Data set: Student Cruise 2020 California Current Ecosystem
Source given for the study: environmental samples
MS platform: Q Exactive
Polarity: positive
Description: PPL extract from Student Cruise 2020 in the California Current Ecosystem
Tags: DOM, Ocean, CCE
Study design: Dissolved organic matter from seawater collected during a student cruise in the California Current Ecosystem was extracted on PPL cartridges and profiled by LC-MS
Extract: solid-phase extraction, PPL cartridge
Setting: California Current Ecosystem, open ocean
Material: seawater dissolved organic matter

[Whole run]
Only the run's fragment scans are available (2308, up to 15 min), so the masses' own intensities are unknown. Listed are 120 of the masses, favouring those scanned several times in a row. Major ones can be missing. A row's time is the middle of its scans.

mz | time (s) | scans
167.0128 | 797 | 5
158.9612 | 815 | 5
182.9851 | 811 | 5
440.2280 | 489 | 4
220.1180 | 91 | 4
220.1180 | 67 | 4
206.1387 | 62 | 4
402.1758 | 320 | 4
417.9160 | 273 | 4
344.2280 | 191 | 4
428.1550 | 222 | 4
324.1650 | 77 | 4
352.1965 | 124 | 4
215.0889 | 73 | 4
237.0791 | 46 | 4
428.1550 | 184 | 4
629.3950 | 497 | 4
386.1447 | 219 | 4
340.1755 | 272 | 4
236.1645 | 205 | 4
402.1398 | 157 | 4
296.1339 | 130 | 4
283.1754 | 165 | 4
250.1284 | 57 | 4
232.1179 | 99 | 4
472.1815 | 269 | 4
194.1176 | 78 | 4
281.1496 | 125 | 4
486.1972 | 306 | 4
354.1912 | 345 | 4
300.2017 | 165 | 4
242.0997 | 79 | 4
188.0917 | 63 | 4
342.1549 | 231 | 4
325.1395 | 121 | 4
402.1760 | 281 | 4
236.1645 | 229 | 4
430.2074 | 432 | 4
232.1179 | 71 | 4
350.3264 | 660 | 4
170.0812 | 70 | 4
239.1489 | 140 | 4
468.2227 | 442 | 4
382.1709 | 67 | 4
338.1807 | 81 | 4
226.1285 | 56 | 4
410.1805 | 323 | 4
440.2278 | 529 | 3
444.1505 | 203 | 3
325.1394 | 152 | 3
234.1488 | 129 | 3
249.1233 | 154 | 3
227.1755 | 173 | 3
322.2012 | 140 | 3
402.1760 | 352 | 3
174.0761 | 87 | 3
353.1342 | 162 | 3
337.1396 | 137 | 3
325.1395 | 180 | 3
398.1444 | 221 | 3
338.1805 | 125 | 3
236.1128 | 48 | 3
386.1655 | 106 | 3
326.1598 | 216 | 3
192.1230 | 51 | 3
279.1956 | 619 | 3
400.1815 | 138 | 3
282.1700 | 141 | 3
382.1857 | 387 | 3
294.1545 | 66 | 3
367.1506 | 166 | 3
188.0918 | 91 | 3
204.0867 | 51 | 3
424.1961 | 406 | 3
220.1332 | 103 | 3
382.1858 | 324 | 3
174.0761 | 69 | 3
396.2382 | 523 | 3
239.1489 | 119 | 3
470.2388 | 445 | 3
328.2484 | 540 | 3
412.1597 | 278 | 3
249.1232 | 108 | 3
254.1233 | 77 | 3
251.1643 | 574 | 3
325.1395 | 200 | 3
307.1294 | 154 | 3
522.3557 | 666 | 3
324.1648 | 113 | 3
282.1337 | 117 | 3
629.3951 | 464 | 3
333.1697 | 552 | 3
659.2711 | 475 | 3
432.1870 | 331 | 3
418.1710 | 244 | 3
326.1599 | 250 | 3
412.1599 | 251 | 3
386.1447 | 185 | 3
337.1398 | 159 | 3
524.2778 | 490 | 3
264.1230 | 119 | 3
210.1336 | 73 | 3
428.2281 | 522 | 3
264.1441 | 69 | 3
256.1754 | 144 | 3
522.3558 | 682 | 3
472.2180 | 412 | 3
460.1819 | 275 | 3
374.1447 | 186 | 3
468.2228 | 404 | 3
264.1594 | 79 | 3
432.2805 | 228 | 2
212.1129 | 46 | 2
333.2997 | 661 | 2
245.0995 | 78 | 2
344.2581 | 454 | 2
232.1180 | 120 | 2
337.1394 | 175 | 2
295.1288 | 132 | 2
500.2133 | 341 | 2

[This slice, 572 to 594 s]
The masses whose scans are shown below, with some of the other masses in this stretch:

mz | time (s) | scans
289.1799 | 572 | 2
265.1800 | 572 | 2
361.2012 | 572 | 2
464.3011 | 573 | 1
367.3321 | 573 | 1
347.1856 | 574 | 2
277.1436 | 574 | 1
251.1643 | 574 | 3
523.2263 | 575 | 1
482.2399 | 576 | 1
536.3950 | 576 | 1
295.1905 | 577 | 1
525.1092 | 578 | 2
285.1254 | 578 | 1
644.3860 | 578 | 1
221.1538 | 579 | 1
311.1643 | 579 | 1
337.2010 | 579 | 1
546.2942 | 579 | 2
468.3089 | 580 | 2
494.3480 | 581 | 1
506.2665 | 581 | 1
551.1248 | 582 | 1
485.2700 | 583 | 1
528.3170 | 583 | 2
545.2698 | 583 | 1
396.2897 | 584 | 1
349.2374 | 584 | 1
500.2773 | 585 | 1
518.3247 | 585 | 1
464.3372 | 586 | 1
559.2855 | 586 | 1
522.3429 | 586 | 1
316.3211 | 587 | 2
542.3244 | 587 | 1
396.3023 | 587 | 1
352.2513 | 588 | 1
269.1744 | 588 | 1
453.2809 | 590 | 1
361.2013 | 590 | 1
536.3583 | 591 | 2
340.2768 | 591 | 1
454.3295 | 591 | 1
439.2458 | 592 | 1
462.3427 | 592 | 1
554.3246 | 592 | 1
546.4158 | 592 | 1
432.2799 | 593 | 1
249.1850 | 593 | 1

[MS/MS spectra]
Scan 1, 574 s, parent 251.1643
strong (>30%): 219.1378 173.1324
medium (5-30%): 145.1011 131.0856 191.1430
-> Ion C15H23O3+, likely [M+H]+ of C15H22O3; structure open.
Peaks:
- m/z 131.0856 C10H11+
- m/z 145.1011 C11H13+
- m/z 173.1324 C13H17+ (C2H6O3 lost)
- m/z 191.1430 C13H19O+ (C2H4O2 lost)
- m/z 219.1378 C14H19O2+ (CH4O lost)
Candidates for C15H22O3 [M+H]+, with the chance of each:
- C=C1C2CCC(C)(C)C1CCC(=O)C2C(=O)OC (6%)
- 3-(2-adamantyl)-2-(methoxymethyl)prop-2-enoic acid, COCC(=CC1C2CC3CC(C2)CC1C3)C(=O)O (4%)
- other (90%)

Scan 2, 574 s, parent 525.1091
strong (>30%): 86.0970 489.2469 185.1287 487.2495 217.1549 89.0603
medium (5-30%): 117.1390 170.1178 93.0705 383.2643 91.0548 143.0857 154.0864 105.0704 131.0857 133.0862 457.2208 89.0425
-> Low-mass fragments fit 170.1178 C9H16NO2+, 154.0864 C8H12NO2+, 143.0857 C11H11+, 133.0862 C6H13O3+, 131.0857 C10H11+, 117.1390 C6H17N2+, 105.0704 C8H9+, 93.0705 C7H9+, 91.0548 C7H7+, 89.0603 C4H9O2+, 86.0970 C5H12N+. Formula: undetermined. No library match.

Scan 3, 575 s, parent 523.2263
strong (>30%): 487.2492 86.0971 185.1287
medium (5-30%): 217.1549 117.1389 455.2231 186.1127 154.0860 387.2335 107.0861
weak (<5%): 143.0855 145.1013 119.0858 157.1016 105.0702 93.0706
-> Low-mass fragments fit 117.1389 C6H17N2+, 107.0861 C8H11+, 86.0971 C5H12N+. Formula: undetermined. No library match.

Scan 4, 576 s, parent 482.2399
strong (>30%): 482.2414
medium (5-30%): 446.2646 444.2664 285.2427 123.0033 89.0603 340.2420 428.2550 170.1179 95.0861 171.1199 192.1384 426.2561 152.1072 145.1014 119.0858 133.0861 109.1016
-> Best ion formula, uncertain: C24H36NO9+. This scan alone may not settle the call.
Peaks:
- m/z 89.0603 C4H9O2+
- m/z 95.0861 C7H11+
- m/z 109.1016 C8H13+
- m/z 119.0858 C9H11+
- m/z 133.0861 C6H13O3+
- m/z 145.1014 C11H13+
- m/z 152.1072 C9H14NO+
- m/z 170.1179 C9H16NO2+
- m/z 192.1384 C12H18NO+
- m/z 482.2414 precursor

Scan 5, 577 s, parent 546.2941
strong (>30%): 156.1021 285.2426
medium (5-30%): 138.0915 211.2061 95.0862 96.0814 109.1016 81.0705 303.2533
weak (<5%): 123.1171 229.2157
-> Best ion formula, uncertain: C23H48NO11S+.
Peaks:
- m/z 81.0705 C6H9+
- m/z 95.0862 C7H11+
- m/z 109.1016 C8H13+
- m/z 123.1171 C9H15+
- m/z 156.1021 C8H14NO2+
- m/z 211.2061 C14H27O+
- m/z 285.2426 C17H33O3+
- m/z 303.2533 C17H35O4+

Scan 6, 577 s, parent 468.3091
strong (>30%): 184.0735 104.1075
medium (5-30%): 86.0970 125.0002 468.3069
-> Level 3: LPC 14:0 | C22H46NO7P | [M+H]+.
Peaks:
- m/z 86.0970 C5H12N+
- m/z 104.1075 C5H14NO+
- m/z 125.0002 C2H6O4P+
- m/z 184.0735 C5H15NO4P+
- m/z 468.3069 precursor

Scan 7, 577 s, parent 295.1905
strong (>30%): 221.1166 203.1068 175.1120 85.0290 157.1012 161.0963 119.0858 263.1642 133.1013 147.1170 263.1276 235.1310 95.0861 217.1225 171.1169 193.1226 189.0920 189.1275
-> Ion C17H27O4+, likely [M+H]+ of C17H26O4; structure open.
Peaks:
- m/z 85.0290 C4H5O2+
- m/z 95.0861 C7H11+
- m/z 119.0858 C9H11+
- m/z 133.1013 C10H13+
- m/z 147.1170 C11H15+
- m/z 157.1012 C12H13+
- m/z 161.0963 C11H13O+
- m/z 175.1120 C12H15O+
- m/z 189.1275 C13H17O+
- m/z 193.1226 C12H17O2+
- m/z 217.1225 C14H17O2+
- m/z 263.1642 C16H23O3+ (CH4O lost)

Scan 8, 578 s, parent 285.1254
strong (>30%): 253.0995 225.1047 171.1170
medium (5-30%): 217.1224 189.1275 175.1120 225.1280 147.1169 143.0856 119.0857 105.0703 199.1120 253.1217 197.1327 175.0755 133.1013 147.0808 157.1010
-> Best ion formula, uncertain: C15H22ClO3+.
Peaks:
- m/z 105.0703 C8H9+
- m/z 119.0857 C9H11+
- m/z 133.1013 C10H13+
- m/z 143.0856 C11H11+
- m/z 147.0808 C10H11O+
- m/z 147.1169 C11H15+
- m/z 157.1010 C12H13+
- m/z 171.1170 C13H15+
- m/z 175.1120 C12H15O+
- m/z 189.1275 C13H17O+ (C2H5ClO2 lost)
- m/z 197.1327 C15H17+
- m/z 199.1120 C14H15O+
- m/z 217.1224 C14H17O2+
- m/z 225.1047 C13H18ClO+ (C2H4O2 lost)
- m/z 253.0995 C14H18ClO2+ (CH4O lost)

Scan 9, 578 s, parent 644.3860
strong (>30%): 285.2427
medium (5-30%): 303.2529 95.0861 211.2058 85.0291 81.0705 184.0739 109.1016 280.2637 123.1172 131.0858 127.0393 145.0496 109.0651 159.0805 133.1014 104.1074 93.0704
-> Best ion formula, uncertain: C29H58NO14+.
Peaks:
- m/z 81.0705 C6H9+
- m/z 85.0291 C4H5O2+
- m/z 93.0704 C7H9+
- m/z 95.0861 C7H11+
- m/z 109.0651 C7H9O+
- m/z 109.1016 C8H13+
- m/z 123.1172 C9H15+
- m/z 127.0393 C6H7O3+
- m/z 131.0858 C10H11+
- m/z 133.1014 C10H13+
- m/z 145.0496 C6H9O4+
- m/z 159.0805 C11H11O+
- m/z 211.2058 C14H27O+
- m/z 280.2637 C18H34NO+
- m/z 285.2427 C17H33O3+

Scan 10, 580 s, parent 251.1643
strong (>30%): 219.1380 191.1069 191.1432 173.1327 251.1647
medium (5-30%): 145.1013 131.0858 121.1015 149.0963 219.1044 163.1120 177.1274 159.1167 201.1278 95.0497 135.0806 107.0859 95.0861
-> Ion C15H23O3+, likely [M+H]+ of C15H22O3; structure open.
Peaks:
- m/z 95.0497 C6H7O+
- m/z 95.0861 C7H11+
- m/z 107.0859 C8H11+
- m/z 121.1015 C9H13+
- m/z 131.0858 C10H11+
- m/z 135.0806 C9H11O+
- m/z 145.1013 C11H13+
- m/z 149.0963 C10H13O+
- m/z 159.1167 C12H15+ (C3H8O3 lost)
- m/z 163.1120 C11H15O+ (C4H8O2 lost)
- m/z 173.1327 C13H17+ (C2H6O3 lost)
- m/z 177.1274 C12H17O+ (C3H6O2 lost)
- m/z 191.1069 C12H15O2+ (C3H8O lost)
- m/z 191.1432 C13H19O+ (C2H4O2 lost)
- m/z 201.1278 C14H17O+
- m/z 219.1380 C14H19O2+ (CH4O lost)
- m/z 251.1647 precursor

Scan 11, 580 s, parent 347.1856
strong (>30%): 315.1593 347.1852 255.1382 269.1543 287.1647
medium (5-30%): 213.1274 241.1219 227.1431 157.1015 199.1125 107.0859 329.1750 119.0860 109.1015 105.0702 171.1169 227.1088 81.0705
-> The ion is C20H27O5+.
Peaks:
- m/z 81.0705 C6H9+
- m/z 105.0702 C8H9+
- m/z 107.0859 C8H11+
- m/z 109.1015 C8H13+
- m/z 119.0860 C9H11+
- m/z 157.1015 C12H13+
- m/z 171.1169 C13H15+
- m/z 199.1125 C14H15O+
- m/z 213.1274 C15H17O+
- m/z 227.1431 C16H19O+
- m/z 255.1382 C17H19O2+ (C3H8O3 lost)
- m/z 269.1543 C18H21O2+ (C2H6O3 lost)
- m/z 287.1647 C18H23O3+ (C2H4O2 lost)
- m/z 315.1593 C19H23O4+ (CH4O lost)
- m/z 329.1750 C20H25O4+ (H2O lost)
- m/z 347.1852 precursor

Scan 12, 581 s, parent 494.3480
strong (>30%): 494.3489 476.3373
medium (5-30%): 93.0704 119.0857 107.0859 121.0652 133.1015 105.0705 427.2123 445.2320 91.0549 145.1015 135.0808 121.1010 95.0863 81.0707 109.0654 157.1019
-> The ion is C28H48NO6+.
Peaks:
- m/z 81.0707 C6H9+
- m/z 91.0549 C7H7+
- m/z 93.0704 C7H9+
- m/z 95.0863 C7H11+
- m/z 105.0705 C8H9+
- m/z 107.0859 C8H11+
- m/z 109.0654 C7H9O+
- m/z 119.0857 C9H11+
- m/z 121.0652 C8H9O+
- m/z 121.1010 C9H13+
- m/z 133.1015 C10H13+
- m/z 135.0808 C9H11O+
- m/z 145.1015 C11H13+
- m/z 157.1019 C12H13+
- m/z 476.3373 C28H46NO5+ (H2O lost)
- m/z 494.3489 precursor

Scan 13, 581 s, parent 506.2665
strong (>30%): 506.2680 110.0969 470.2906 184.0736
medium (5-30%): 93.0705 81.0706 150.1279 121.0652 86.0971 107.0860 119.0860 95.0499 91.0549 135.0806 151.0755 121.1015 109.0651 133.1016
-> Appears at about the same time as scan 6, and the two masses fit one molecule, C22H46NO7P, as [M+H]+ there and [M+K]+ here. From this scan alone: Precursor loses HCl to 470.2906. Low-mass fragments fit 150.1279 C10H16N+, 135.0806 C9H11O+, 133.1016 C10H13+, 121.1015 C9H13+, 121.0652 C8H9O+, 119.0860 C9H11+, 110.0969 C7H12N+, 109.0651 C7H9O+, 107.0860 C8H11+, 95.0499 C6H7O+, 93.0705 C7H9+, 91.0549 C7H7+, 86.0971 C5H12N+, 81.0706 C6H9+. Formula: undetermined. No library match.

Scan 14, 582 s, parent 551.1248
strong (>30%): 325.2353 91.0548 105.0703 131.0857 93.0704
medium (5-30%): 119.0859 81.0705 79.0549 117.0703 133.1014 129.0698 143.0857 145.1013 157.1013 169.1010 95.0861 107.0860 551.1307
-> Low-mass fragments fit 157.1013 C12H13+, 145.1013 C11H13+, 143.0857 C11H11+, 133.1014 C10H13+, 131.0857 C10H11+, 129.0698 C10H9+, 119.0859 C9H11+, 117.0703 C9H9+, 107.0860 C8H11+, 105.0703 C8H9+, 95.0861 C7H11+, 93.0704 C7H9+, 91.0548 C7H7+, 81.0705 C6H9+, 79.0549 C6H7+. Formula: undetermined. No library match.

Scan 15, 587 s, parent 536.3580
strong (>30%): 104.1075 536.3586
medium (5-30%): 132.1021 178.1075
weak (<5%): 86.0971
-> Best ion formula, uncertain: C30H50NO7+. This scan alone may not settle the call.
Peaks:
- m/z 86.0971 C5H12N+
- m/z 104.1075 C5H14NO+
- m/z 132.1021 C6H14NO2+
- m/z 178.1075 C7H16NO4+
- m/z 536.3586 precursor

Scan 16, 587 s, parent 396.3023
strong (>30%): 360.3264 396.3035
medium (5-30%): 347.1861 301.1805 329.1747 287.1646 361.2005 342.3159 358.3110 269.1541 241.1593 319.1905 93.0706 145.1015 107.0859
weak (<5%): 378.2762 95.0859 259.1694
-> Precursor loses HCl to 360.3264. Low-mass fragments fit 145.1015 C11H13+, 107.0859 C8H11+, 93.0706 C7H9+. Formula: undetermined. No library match.

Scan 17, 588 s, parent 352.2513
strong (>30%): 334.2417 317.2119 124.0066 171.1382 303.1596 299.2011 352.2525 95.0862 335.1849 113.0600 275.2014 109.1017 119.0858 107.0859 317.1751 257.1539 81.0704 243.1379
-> Best ion formula, uncertain: C17H38NO4S+. This spectrum alone may not be enough to confirm it.
Peaks:
- m/z 81.0704 C6H9+
- m/z 95.0862 C7H11+
- m/z 107.0859 C8H11+
- m/z 109.1017 C8H13+
- m/z 113.0600 C6H9O2+
- m/z 119.0858 C9H11+
- m/z 124.0066 C2H6NO3S+
- m/z 171.1382 C10H19O2+
- m/z 334.2417 C17H36NO3S+ (H2O lost)
- m/z 352.2525 precursor

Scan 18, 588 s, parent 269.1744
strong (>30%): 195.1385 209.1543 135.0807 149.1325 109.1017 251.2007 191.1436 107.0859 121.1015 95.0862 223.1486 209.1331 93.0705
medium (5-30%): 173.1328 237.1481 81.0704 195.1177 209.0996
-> Ion C15H25O4+, likely [M+H]+ of C15H24O4; structure open.
Peaks:
- m/z 81.0704 C6H9+
- m/z 93.0705 C7H9+
- m/z 95.0862 C7H11+
- m/z 107.0859 C8H11+
- m/z 109.1017 C8H13+
- m/z 121.1015 C9H13+
- m/z 135.0807 C9H11O+
- m/z 149.1325 C11H17+
- m/z 173.1328 C13H17+
- m/z 191.1436 C13H19O+ (C2H6O3 lost)
- m/z 195.1385 C12H19O2+ (C3H6O2 lost)
- m/z 209.1543 C13H21O2+ (C2H4O2 lost)

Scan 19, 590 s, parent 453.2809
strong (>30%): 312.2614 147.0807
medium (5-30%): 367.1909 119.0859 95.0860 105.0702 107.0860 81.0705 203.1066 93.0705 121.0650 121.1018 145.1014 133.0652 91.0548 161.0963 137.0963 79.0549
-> Best ion formula, uncertain: C21H43NO7P+. What was isolated is the M+1 isotope of that ion.

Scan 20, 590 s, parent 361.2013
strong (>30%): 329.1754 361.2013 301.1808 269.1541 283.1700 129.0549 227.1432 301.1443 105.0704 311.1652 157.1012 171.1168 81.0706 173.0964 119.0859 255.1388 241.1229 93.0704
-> The ion is C21H29O5+.
Peaks:
- m/z 81.0706 C6H9+
- m/z 93.0704 C7H9+
- m/z 105.0704 C8H9+
- m/z 119.0859 C9H11+
- m/z 129.0549 C6H9O3+
- m/z 157.1012 C12H13+
- m/z 171.1168 C13H15+
- m/z 173.0964 C12H13O+
- m/z 227.1432 C16H19O+
- m/z 241.1229 C16H17O2+
- m/z 255.1388 C17H19O2+
- m/z 269.1541 C18H21O2+ (C3H8O3 lost)
- m/z 283.1700 C19H23O2+ (C2H6O3 lost)
- m/z 301.1443 C18H21O4+ (C3H8O lost)
- m/z 301.1808 C19H25O3+ (C2H4O2 lost)
- m/z 311.1652 C20H23O3+
- m/z 329.1754 C20H25O4+ (CH4O lost)
- m/z 361.2013 precursor

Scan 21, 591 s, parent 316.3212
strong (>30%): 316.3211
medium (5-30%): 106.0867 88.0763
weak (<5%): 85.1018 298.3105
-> The ion is C19H42NO2+.
Peaks:
- m/z 85.1018 C6H13+
- m/z 298.3105 C19H40NO+ (H2O lost)
- m/z 316.3211 precursor

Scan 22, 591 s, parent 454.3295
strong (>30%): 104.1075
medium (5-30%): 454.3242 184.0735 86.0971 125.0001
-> Likely the lipid LPC O-14:0 (C22H48NO6P, [M+H]+).
Peaks:
- m/z 86.0971 C5H12N+
- m/z 104.1075 C5H14NO+
- m/z 125.0001 C2H6O4P+
- m/z 184.0735 C5H15NO4P+

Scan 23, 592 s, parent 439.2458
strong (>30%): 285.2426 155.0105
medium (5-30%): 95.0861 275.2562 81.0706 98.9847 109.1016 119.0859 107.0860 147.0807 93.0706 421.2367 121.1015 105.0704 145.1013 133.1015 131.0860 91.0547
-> Likely the lipid LPG 14:0 (C20H41O9P, [M+H-H2O]+).
Peaks:
- m/z 81.0706 C6H9+
- m/z 91.0547 C7H7+
- m/z 93.0706 C7H9+
- m/z 95.0861 C7H11+
- m/z 98.9847 H4O4P+
- m/z 105.0704 C8H9+
- m/z 107.0860 C8H11+
- m/z 109.1016 C8H13+
- m/z 119.0859 C9H11+
- m/z 121.1015 C9H13+
- m/z 131.0860 C10H11+
- m/z 133.1015 C10H13+
- m/z 145.1013 C11H13+
- m/z 147.0807 C10H11O+
- m/z 155.0105 C3H8O5P+
- m/z 285.2426 C17H33O3+
- m/z 421.2367 C20H38O7P+ (H2O lost)

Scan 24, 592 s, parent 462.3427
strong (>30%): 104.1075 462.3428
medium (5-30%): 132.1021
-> Tentatively LDGCC 14:0, CCCCCCCCCCCCCC(=O)OCC(O)COC(OCC[N+](C)(C)C)C(=O)[O-] or a related isomer (C24H47NO7, [M+H]+).
Peaks:
- m/z 104.1075 C5H14NO+
- m/z 132.1021 C6H14NO2+
- m/z 462.3428 precursor

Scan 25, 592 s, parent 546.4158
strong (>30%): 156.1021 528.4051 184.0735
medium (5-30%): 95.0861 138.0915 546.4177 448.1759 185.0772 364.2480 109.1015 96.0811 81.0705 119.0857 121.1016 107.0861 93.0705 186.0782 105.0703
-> Formula only (level 4): ion C33H56NO5+; adduct uncertain.
Peaks:
- m/z 81.0705 C6H9+
- m/z 93.0705 C7H9+
- m/z 95.0861 C7H11+
- m/z 96.0811 C6H10N+
- m/z 105.0703 C8H9+
- m/z 107.0861 C8H11+
- m/z 109.1015 C8H13+
- m/z 119.0857 C9H11+
- m/z 121.1016 C9H13+
- m/z 138.0915 C8H12NO+
- m/z 156.1021 C8H14NO2+
- m/z 528.4051 C33H54NO4+ (H2O lost)
- m/z 546.4177 precursor

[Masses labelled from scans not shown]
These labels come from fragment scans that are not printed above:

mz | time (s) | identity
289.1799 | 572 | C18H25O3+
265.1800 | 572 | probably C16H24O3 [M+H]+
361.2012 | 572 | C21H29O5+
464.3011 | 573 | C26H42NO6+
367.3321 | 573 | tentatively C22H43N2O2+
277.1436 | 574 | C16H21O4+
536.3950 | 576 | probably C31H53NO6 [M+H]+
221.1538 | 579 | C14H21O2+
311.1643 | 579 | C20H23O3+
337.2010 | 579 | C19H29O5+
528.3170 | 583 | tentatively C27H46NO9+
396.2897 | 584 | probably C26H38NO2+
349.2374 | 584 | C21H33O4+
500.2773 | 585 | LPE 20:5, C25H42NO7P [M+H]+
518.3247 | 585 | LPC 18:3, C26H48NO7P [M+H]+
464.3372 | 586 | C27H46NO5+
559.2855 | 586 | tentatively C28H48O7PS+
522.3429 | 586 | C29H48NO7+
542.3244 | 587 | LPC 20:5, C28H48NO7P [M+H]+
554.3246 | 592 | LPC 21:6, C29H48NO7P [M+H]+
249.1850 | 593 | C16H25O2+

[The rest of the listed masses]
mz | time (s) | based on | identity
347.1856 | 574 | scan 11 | C20H27O5+
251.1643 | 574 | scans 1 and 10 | probably C15H22O3 [M+H]+
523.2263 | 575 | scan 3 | unknown
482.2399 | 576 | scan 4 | tentatively C24H36NO9+
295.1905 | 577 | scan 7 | probably C17H26O4 [M+H]+
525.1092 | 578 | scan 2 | unknown
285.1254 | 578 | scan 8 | tentatively C15H22ClO3+
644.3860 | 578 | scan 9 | tentatively C29H58NO14+
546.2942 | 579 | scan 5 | tentatively C23H48NO11S+
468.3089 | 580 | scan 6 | LPC 14:0, C22H46NO7P [M+H]+
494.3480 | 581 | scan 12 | C28H48NO6+
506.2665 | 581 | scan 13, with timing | probably [M+K]+ of the molecule that gives 468.3089 (LPC 14:0)
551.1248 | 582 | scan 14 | unknown
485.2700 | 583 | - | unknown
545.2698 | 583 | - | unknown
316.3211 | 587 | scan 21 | C19H42NO2+
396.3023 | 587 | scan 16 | unknown
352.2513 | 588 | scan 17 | tentatively C17H38NO4S+
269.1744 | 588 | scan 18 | probably C15H24O4 [M+H]+
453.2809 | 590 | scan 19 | perhaps an isotope peak of C21H43NO7P+
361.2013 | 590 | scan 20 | C21H29O5+
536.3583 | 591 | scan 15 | tentatively C30H50NO7+
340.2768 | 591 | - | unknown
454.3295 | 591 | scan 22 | likely LPC O-14:0, C22H48NO6P [M+H]+
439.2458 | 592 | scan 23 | likely LPG 14:0, C20H41O9P [M+H-H2O]+
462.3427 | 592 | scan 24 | tentatively LDGCC 14:0 or an isomer, C24H47NO7 [M+H]+
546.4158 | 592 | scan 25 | C33H56NO5+
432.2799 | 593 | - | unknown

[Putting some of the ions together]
- At 580 s, 2 masses probably come from one molecule, LPC 14:0 (C22H46NO7P): 468.3089 [M+H]+ and 506.2665 [M+K]+.